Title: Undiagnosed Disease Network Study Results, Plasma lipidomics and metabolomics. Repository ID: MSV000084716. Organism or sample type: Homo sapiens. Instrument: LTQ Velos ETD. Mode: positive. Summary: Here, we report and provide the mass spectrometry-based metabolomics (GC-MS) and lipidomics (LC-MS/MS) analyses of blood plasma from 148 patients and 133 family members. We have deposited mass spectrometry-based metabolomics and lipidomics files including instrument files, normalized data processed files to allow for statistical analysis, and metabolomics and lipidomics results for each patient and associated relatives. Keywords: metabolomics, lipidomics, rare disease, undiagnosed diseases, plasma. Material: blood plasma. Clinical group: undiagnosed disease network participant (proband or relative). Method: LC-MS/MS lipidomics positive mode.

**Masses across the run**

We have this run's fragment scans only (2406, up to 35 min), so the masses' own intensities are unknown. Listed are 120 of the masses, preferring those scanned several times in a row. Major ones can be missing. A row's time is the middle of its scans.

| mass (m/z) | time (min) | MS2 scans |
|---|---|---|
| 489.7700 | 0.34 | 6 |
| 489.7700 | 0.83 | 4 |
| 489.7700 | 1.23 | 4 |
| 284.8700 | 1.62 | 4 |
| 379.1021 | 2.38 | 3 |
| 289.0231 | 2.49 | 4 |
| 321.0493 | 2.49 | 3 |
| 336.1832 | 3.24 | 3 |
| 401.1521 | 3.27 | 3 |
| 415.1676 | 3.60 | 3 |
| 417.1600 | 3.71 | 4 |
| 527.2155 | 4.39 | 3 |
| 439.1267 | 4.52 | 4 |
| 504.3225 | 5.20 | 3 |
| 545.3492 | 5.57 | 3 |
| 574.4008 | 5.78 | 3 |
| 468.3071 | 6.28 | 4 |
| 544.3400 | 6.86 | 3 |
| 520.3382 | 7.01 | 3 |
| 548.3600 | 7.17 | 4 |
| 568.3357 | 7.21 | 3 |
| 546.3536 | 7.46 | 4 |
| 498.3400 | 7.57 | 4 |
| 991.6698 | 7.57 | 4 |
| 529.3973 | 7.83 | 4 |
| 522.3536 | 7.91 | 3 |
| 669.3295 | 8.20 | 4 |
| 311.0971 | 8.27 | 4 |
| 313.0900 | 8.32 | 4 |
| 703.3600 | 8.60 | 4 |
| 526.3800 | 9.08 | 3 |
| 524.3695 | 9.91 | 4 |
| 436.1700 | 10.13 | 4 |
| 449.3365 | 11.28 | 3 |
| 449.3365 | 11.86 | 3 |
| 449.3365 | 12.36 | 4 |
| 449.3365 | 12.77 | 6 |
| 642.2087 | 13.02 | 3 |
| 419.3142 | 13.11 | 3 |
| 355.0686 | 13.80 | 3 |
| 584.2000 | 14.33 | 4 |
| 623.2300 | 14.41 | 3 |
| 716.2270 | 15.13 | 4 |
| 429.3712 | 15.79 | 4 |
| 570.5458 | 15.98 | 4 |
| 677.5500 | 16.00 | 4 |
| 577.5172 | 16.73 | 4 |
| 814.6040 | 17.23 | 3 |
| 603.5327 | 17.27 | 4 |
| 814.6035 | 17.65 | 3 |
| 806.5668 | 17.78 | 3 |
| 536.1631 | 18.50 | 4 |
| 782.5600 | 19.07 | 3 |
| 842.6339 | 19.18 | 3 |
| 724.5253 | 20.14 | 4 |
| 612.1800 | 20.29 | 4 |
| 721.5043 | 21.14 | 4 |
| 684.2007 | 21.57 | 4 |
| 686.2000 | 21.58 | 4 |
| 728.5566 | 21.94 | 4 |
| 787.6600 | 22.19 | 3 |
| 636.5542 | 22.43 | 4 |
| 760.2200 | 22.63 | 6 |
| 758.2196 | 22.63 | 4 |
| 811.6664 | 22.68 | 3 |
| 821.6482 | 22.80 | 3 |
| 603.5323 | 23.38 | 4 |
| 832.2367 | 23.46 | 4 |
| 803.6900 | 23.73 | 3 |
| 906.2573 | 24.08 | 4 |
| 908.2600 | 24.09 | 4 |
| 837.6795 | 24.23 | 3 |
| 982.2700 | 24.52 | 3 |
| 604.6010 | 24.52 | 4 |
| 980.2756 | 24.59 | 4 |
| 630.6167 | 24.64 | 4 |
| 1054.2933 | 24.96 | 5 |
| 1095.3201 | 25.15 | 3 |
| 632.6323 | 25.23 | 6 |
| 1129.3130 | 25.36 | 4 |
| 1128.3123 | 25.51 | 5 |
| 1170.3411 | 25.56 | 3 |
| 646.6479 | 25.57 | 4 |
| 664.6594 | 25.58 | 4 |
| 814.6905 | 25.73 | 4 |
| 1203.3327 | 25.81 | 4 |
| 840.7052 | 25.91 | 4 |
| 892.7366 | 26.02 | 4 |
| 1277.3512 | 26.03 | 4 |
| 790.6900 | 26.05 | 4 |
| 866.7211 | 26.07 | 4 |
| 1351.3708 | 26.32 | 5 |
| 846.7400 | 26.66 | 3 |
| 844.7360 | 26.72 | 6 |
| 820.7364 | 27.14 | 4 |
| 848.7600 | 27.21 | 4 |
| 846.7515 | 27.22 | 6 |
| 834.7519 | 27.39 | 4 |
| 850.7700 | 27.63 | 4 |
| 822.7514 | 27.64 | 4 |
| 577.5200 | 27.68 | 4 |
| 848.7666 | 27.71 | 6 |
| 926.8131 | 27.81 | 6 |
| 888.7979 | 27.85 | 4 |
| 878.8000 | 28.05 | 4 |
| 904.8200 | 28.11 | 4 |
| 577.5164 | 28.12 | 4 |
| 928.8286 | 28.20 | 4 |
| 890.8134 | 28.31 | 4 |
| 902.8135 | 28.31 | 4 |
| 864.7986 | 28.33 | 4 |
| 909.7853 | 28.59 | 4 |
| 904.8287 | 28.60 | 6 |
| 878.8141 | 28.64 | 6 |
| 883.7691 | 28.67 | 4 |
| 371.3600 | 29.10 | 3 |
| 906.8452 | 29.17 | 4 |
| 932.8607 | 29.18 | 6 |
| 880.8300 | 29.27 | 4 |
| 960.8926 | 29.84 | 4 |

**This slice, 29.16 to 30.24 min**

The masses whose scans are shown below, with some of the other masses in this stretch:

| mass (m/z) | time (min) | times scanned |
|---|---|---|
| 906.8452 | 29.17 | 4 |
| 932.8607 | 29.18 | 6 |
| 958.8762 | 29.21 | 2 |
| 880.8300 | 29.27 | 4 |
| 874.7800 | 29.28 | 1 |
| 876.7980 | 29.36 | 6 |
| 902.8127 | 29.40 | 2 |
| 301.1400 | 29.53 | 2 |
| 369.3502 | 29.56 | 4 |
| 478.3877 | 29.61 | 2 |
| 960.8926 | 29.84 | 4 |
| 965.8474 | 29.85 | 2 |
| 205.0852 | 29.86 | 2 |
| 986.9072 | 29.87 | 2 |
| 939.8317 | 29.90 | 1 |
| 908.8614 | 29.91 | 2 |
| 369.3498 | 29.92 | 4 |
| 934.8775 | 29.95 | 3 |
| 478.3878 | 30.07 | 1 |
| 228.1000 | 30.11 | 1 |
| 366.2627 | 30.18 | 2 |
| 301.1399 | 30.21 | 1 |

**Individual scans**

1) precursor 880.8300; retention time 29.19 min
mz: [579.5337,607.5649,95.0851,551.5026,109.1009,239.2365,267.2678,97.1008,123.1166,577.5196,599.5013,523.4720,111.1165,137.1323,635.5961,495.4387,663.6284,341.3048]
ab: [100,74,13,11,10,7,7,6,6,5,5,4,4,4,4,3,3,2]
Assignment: Lipid: TG 52:0 (C55H106O6, [M+NH4]+).
Fragment ions: 95.0851 C7H11+ | 97.1008 C7H13+ | 109.1009 C8H13+ | 123.1166 C9H15+ | 239.2365 C16H31O+ | 267.2678 C18H35O+ | 523.4720 C33H63O4+ | 551.5026 C35H67O4+ | 579.5337 C37H71O4+ | 607.5649 C39H75O4+

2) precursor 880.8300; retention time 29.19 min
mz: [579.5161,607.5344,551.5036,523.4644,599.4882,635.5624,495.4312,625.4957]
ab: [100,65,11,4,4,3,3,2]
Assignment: Composition C55H110NO6+; not identified further. Much of the strong signal is not assigned to this ion.

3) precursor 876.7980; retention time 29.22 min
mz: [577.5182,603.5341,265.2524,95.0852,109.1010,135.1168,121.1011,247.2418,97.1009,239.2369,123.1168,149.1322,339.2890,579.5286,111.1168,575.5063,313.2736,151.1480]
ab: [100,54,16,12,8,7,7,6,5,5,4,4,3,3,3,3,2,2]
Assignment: [M+NH4]+ of TG 52:2, C55H102O6 (rule-based lipid annotation).
Fragment ions: 95.0852 C7H11+ | 97.1009 C7H13+ | 109.1010 C8H13+ | 121.1011 C9H13+ | 135.1168 C10H15+ | 239.2369 C16H31O+ | 247.2418 C18H31+ | 265.2524 C18H33O+ | 577.5182 C37H69O4+ | 603.5341 C39H71O4+

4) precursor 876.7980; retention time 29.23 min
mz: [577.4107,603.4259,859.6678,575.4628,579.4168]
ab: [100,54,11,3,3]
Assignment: Ion formula probably C55H106NO6+. Much of the strong signal is not assigned to this ion.

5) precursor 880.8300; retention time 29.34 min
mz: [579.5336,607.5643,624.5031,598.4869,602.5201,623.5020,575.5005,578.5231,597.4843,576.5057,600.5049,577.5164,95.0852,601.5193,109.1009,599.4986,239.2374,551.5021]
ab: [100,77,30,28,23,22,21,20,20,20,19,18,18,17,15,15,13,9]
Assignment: Lipid: TG 52:0 (C55H106O6, [M+NH4]+).
Fragment ions: 95.0852 C7H11+ | 109.1009 C8H13+ | 239.2374 C16H31O+ | 551.5021 C35H67O4+ | 579.5336 C37H71O4+ | 607.5643 C39H75O4+

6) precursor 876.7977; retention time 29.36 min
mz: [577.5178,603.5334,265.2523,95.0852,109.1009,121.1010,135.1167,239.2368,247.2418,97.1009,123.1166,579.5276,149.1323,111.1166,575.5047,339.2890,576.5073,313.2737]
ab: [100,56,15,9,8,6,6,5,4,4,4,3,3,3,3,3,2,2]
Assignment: triacylglycerol; TG 52:2; C55H102O6; [M+NH4]+.
Fragment ions: 95.0852 C7H11+ | 109.1009 C8H13+ | 121.1010 C9H13+ | 135.1167 C10H15+ | 239.2368 C16H31O+ | 247.2418 C18H31+ | 265.2523 C18H33O+ | 577.5178 C37H69O4+ | 603.5334 C39H71O4+

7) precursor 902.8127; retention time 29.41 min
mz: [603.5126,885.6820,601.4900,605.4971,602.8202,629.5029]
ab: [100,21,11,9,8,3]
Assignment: Composition C57H108NO6+; not identified further. This scan alone may not settle the call. Much of the strong signal is not assigned to this ion.

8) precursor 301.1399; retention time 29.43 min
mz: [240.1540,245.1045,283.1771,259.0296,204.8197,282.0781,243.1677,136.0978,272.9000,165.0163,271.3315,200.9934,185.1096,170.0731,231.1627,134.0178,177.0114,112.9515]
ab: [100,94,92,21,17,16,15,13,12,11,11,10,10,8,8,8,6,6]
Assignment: Ion formula probably C16H22NaO4+. This scan alone may not settle the call.

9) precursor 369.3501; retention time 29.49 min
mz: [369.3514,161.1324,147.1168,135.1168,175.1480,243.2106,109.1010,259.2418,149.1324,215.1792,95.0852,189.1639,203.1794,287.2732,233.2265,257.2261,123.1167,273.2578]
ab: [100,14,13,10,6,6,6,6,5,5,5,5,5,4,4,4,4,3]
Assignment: Composition C27H45+; not identified further.
Fragment ions: 95.0852 C7H11+ | 109.1010 C8H13+ | 123.1167 C9H15+ | 135.1168 C10H15+ | 147.1168 C11H15+ | 149.1324 C11H17+ | 161.1324 C12H17+ | 175.1480 C13H19+ | 189.1639 C14H21+ | 203.1794 C15H23+ | 215.1792 C16H23+ | 233.2265 C17H29+ | 243.2106 C18H27+ | 257.2261 C19H29+ | 259.2418 C19H31+ | 273.2578 C20H33+ (loss of C7H12) | 287.2732 C21H35+ (loss of C6H10) | 369.3514 precursor

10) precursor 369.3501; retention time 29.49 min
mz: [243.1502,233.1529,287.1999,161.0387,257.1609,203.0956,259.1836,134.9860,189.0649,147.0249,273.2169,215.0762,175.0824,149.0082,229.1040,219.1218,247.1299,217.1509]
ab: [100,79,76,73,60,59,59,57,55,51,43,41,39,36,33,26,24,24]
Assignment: Composition C27H45+; not identified further. This scan alone may not settle the call. Much of the strong signal is not assigned to this ion.

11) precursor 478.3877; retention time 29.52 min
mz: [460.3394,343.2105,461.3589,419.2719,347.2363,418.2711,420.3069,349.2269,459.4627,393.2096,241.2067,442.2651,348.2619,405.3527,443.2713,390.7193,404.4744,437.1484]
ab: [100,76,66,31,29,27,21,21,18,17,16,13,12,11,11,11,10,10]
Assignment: Ion formula probably C29H52NO4+. Much of the strong signal is not assigned to this ion.

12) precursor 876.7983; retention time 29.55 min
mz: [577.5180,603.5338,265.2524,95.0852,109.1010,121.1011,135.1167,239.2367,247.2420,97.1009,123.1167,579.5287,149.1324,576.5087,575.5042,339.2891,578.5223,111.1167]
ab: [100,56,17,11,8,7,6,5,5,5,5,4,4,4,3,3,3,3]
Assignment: [M+NH4]+ of TG 52:2, C55H102O6 (rule-based lipid annotation). Only the total of carbons and double bonds is known.
Fragment ions: 95.0852 C7H11+ | 97.1009 C7H13+ | 109.1010 C8H13+ | 121.1011 C9H13+ | 123.1167 C9H15+ | 135.1167 C10H15+ | 239.2367 C16H31O+ | 247.2420 C18H31+ | 265.2524 C18H33O+ | 577.5180 C37H69O4+ | 603.5338 C39H71O4+

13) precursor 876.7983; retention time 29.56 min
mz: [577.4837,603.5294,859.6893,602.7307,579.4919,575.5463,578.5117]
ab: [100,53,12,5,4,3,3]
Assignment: Likely formula C55H102O6 ([M+NH4]+, ion C55H106NO6+).
Fragment ions: 577.4837 C36H65O5+

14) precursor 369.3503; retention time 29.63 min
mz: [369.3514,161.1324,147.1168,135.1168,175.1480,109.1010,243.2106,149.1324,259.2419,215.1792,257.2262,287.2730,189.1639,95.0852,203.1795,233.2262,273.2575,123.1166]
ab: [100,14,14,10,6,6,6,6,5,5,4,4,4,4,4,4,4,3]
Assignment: Composition C27H45+; not identified further.
Fragment ions: 95.0852 C7H11+ | 109.1010 C8H13+ | 123.1166 C9H15+ | 135.1168 C10H15+ | 147.1168 C11H15+ | 149.1324 C11H17+ | 161.1324 C12H17+ | 175.1480 C13H19+ | 189.1639 C14H21+ | 203.1795 C15H23+ | 215.1792 C16H23+ | 233.2262 C17H29+ | 243.2106 C18H27+ | 257.2262 C19H29+ | 259.2419 C19H31+ | 273.2575 C20H33+ (loss of C7H12) | 287.2730 C21H35+ (loss of C6H10) | 369.3514 precursor

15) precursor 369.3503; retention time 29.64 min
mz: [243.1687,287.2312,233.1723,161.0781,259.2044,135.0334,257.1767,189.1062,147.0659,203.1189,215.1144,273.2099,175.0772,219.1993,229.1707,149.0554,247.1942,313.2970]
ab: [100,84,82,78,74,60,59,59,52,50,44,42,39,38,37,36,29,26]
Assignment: Composition C27H45+; not identified further. This scan alone may not settle the call. Much of the strong signal is not assigned to this ion.

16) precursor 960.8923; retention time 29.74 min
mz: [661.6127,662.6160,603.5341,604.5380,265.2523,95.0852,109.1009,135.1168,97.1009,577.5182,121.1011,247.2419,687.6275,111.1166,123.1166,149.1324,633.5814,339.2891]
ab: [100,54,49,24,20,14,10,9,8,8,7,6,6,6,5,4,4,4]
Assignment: [M+NH4]+ of TG 58:2, C61H114O6 (rule-based lipid annotation).
Fragment ions: 95.0852 C7H11+ | 97.1009 C7H13+ | 109.1009 C8H13+ | 111.1166 C8H15+ | 121.1011 C9H13+ | 123.1166 C9H15+ | 135.1168 C10H15+ | 149.1324 C11H17+ | 247.2419 C18H31+ | 265.2523 C18H33O+ | 577.5182 C37H69O4+ | 603.5341 C39H71O4+ | 633.5814 C41H77O4+ | 661.6127 C43H81O4+ | 687.6275 C45H83O4+

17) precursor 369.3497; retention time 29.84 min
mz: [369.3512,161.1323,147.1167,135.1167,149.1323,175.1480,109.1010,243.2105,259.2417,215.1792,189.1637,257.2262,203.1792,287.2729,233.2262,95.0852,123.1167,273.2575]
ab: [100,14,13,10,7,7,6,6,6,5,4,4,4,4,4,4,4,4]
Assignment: Composition C27H45+; not identified further.
Fragment ions: 95.0852 C7H11+ | 109.1010 C8H13+ | 123.1167 C9H15+ | 135.1167 C10H15+ | 147.1167 C11H15+ | 149.1323 C11H17+ | 161.1323 C12H17+ | 175.1480 C13H19+ | 189.1637 C14H21+ | 203.1792 C15H23+ | 215.1792 C16H23+ | 233.2262 C17H29+ | 243.2105 C18H27+ | 257.2262 C19H29+ | 259.2417 C19H31+ | 273.2575 C20H33+ (loss of C7H12) | 287.2729 C21H35+ (loss of C6H10) | 369.3512 precursor

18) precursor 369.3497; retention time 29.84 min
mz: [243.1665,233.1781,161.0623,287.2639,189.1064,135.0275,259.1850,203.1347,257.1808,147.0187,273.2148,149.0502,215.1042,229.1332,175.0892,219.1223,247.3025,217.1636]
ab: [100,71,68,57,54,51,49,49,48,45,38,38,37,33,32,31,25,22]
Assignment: Composition C27H45+; not identified further. This scan alone may not settle the call. Much of the strong signal is not assigned to this ion.

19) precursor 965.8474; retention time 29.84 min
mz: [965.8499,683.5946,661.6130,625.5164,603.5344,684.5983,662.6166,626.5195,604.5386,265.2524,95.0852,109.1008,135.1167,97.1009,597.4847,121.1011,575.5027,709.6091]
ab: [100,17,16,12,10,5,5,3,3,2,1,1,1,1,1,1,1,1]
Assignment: Appears at about the same time as scan 16, and together they fit one molecule, C61H114O6, as [M+NH4]+ there and [M+Na]+ here. That would make the ion C61H114NaO6+.
Fragment ions: 95.0852 C7H11+ | 97.1009 C7H13+ | 109.1008 C8H13+ | 135.1167 C10H15+ | 265.2524 C18H33O+ | 597.4847 C37H66NaO4+ | 603.5344 C39H71O4+ | 625.5164 C39H70NaO4+ | 661.6130 C43H81O4+ | 965.8499 precursor

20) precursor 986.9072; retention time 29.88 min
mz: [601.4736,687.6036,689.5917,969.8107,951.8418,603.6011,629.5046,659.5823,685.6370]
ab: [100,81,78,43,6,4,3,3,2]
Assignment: Ion formula probably C63H120NO6+. Much of the strong signal is not assigned to this ion.

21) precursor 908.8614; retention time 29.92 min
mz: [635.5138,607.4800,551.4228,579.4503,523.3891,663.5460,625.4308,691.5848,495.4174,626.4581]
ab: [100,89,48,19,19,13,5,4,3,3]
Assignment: Composition C57H114NO6+; not identified further. Much of the strong signal is not assigned to this ion.

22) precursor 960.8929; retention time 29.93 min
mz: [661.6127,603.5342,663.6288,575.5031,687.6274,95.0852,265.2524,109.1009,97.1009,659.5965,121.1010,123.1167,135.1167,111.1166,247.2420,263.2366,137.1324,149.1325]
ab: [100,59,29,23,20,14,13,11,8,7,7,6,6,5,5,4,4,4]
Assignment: [M+NH4]+ of TG 58:2, C61H114O6 (rule-based lipid annotation).
Fragment ions: 95.0852 C7H11+ | 97.1009 C7H13+ | 109.1009 C8H13+ | 111.1166 C8H15+ | 121.1010 C9H13+ | 123.1167 C9H15+ | 135.1167 C10H15+ | 247.2420 C18H31+ | 263.2366 C18H31O+ | 265.2524 C18H33O+ | 575.5031 C37H67O4+ | 603.5342 C39H71O4+ | 659.5965 C43H79O4+ | 661.6127 C43H81O4+ | 663.6288 C43H83O4+ | 687.6274 C45H83O4+

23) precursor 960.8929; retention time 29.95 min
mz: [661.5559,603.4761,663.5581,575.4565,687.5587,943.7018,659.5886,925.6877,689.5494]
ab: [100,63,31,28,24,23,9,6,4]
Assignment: Ion formula probably C61H118NO6+. Much of the strong signal is not assigned to this ion.

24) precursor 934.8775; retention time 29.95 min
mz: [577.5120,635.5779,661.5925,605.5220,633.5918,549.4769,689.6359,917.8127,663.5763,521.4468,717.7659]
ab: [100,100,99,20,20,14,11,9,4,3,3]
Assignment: Composition C59H116NO6+; not identified further. Much of the strong signal is not assigned to this ion.

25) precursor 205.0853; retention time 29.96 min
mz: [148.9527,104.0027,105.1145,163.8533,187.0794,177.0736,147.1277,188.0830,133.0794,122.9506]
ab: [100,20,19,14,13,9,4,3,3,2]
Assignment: Ion formula probably C12H13O3+. This scan alone may not settle the call. Much of the strong signal is not assigned to this ion.

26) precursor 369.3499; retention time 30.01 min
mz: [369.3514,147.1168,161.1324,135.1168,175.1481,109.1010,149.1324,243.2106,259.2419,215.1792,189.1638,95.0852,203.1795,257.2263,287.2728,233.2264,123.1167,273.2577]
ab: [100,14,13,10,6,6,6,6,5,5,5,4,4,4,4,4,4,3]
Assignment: Composition C27H45+; not identified further. Class: Steroids and steroid derivatives.
Fragment ions: 95.0852 C7H11+ | 109.1010 C8H13+ | 123.1167 C9H15+ | 135.1168 C10H15+ | 147.1168 C11H15+ | 149.1324 C11H17+ | 161.1324 C12H17+ | 175.1481 C13H19+ | 189.1638 C14H21+ | 203.1795 C15H23+ | 215.1792 C16H23+ | 233.2264 C17H29+ | 243.2106 C18H27+ | 257.2263 C19H29+ | 259.2419 C19H31+ | 273.2577 C20H33+ (loss of C7H12) | 287.2728 C21H35+ (loss of C6H10) | 369.3514 precursor

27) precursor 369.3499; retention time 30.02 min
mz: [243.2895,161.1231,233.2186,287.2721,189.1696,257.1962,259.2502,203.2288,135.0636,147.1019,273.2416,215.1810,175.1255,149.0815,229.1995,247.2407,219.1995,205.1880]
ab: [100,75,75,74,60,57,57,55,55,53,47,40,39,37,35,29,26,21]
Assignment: Ion formula probably C27H45+. This scan alone may not settle the call. Much of the strong signal is not assigned to this ion.

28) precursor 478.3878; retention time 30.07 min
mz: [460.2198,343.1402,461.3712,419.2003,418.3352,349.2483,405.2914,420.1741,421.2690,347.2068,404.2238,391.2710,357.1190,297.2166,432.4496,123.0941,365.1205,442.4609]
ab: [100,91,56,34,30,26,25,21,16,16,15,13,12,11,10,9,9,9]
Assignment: Ion formula probably C29H52NO4+. Much of the strong signal is not assigned to this ion.

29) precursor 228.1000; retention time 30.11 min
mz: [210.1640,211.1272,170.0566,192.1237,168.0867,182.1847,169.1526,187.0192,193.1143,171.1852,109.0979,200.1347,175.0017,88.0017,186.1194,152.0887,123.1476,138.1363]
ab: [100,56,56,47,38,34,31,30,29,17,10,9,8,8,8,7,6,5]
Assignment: Precursor loses HCl to 192.1237.

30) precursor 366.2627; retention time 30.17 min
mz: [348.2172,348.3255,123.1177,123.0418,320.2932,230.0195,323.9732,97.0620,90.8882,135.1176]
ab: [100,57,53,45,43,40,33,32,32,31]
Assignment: Ion formula probably C21H36NO4+. This scan alone may not settle the call.

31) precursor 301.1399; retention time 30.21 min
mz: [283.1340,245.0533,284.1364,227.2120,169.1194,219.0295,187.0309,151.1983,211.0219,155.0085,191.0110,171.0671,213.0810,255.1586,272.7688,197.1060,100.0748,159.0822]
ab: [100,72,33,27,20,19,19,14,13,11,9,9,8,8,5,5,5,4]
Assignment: Ion formula probably C16H22NaO4+. This scan alone may not settle the call.

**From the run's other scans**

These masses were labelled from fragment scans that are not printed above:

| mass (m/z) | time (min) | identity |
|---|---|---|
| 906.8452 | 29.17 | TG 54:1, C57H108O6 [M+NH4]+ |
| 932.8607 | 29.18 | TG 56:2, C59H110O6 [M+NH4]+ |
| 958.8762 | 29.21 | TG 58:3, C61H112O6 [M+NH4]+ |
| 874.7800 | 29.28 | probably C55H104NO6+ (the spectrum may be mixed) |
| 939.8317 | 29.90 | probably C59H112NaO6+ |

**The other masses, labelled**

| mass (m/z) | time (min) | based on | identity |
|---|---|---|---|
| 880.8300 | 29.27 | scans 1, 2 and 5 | TG 52:0, C55H106O6 [M+NH4]+ |
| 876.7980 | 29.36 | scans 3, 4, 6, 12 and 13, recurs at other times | TG 52:2, C55H102O6 [M+NH4]+ (perhaps background, or a peak's tail) |
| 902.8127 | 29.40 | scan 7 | probably C57H108NO6+ (the spectrum may be mixed) |
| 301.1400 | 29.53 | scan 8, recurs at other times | tentatively C16H22NaO4+ (perhaps background, or a peak's tail) |
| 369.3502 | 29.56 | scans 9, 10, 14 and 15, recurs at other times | C27H45+ (perhaps background, or a peak's tail) |
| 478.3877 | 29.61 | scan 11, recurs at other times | tentatively C29H52NO4+ (the spectrum may be mixed) (perhaps background, or a peak's tail) |
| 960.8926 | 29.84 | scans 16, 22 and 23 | TG 58:2, C61H114O6 [M+NH4]+ |
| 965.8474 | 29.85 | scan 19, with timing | probably [M+Na]+ of the molecule that gives 960.8926 (TG 58:2) |
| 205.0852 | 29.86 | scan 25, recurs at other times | tentatively C12H13O3+ (the spectrum may be mixed) (perhaps background, or a peak's tail) |
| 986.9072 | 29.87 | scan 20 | tentatively C63H120NO6+ (the spectrum may be mixed) |
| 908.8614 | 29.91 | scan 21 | probably C57H114NO6+ (the spectrum may be mixed) |
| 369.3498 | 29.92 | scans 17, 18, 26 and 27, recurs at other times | C27H45+ (perhaps background, or a peak's tail) |
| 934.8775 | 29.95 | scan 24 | probably C59H116NO6+ (the spectrum may be mixed) |
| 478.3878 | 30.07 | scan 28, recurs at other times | tentatively C29H52NO4+ (the spectrum may be mixed) (perhaps background, or a peak's tail) |
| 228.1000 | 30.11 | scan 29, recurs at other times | unassigned (perhaps background, or a peak's tail) |
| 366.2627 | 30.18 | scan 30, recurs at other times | tentatively C21H36NO4+ (perhaps background, or a peak's tail) |
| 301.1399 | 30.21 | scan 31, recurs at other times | tentatively C16H22NaO4+ (perhaps background, or a peak's tail) |

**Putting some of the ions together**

- At 29.84 min, 2 masses probably come from one molecule, TG 58:2 (C61H114O6): 960.8926 [M+NH4]+ and 965.8474 [M+Na]+.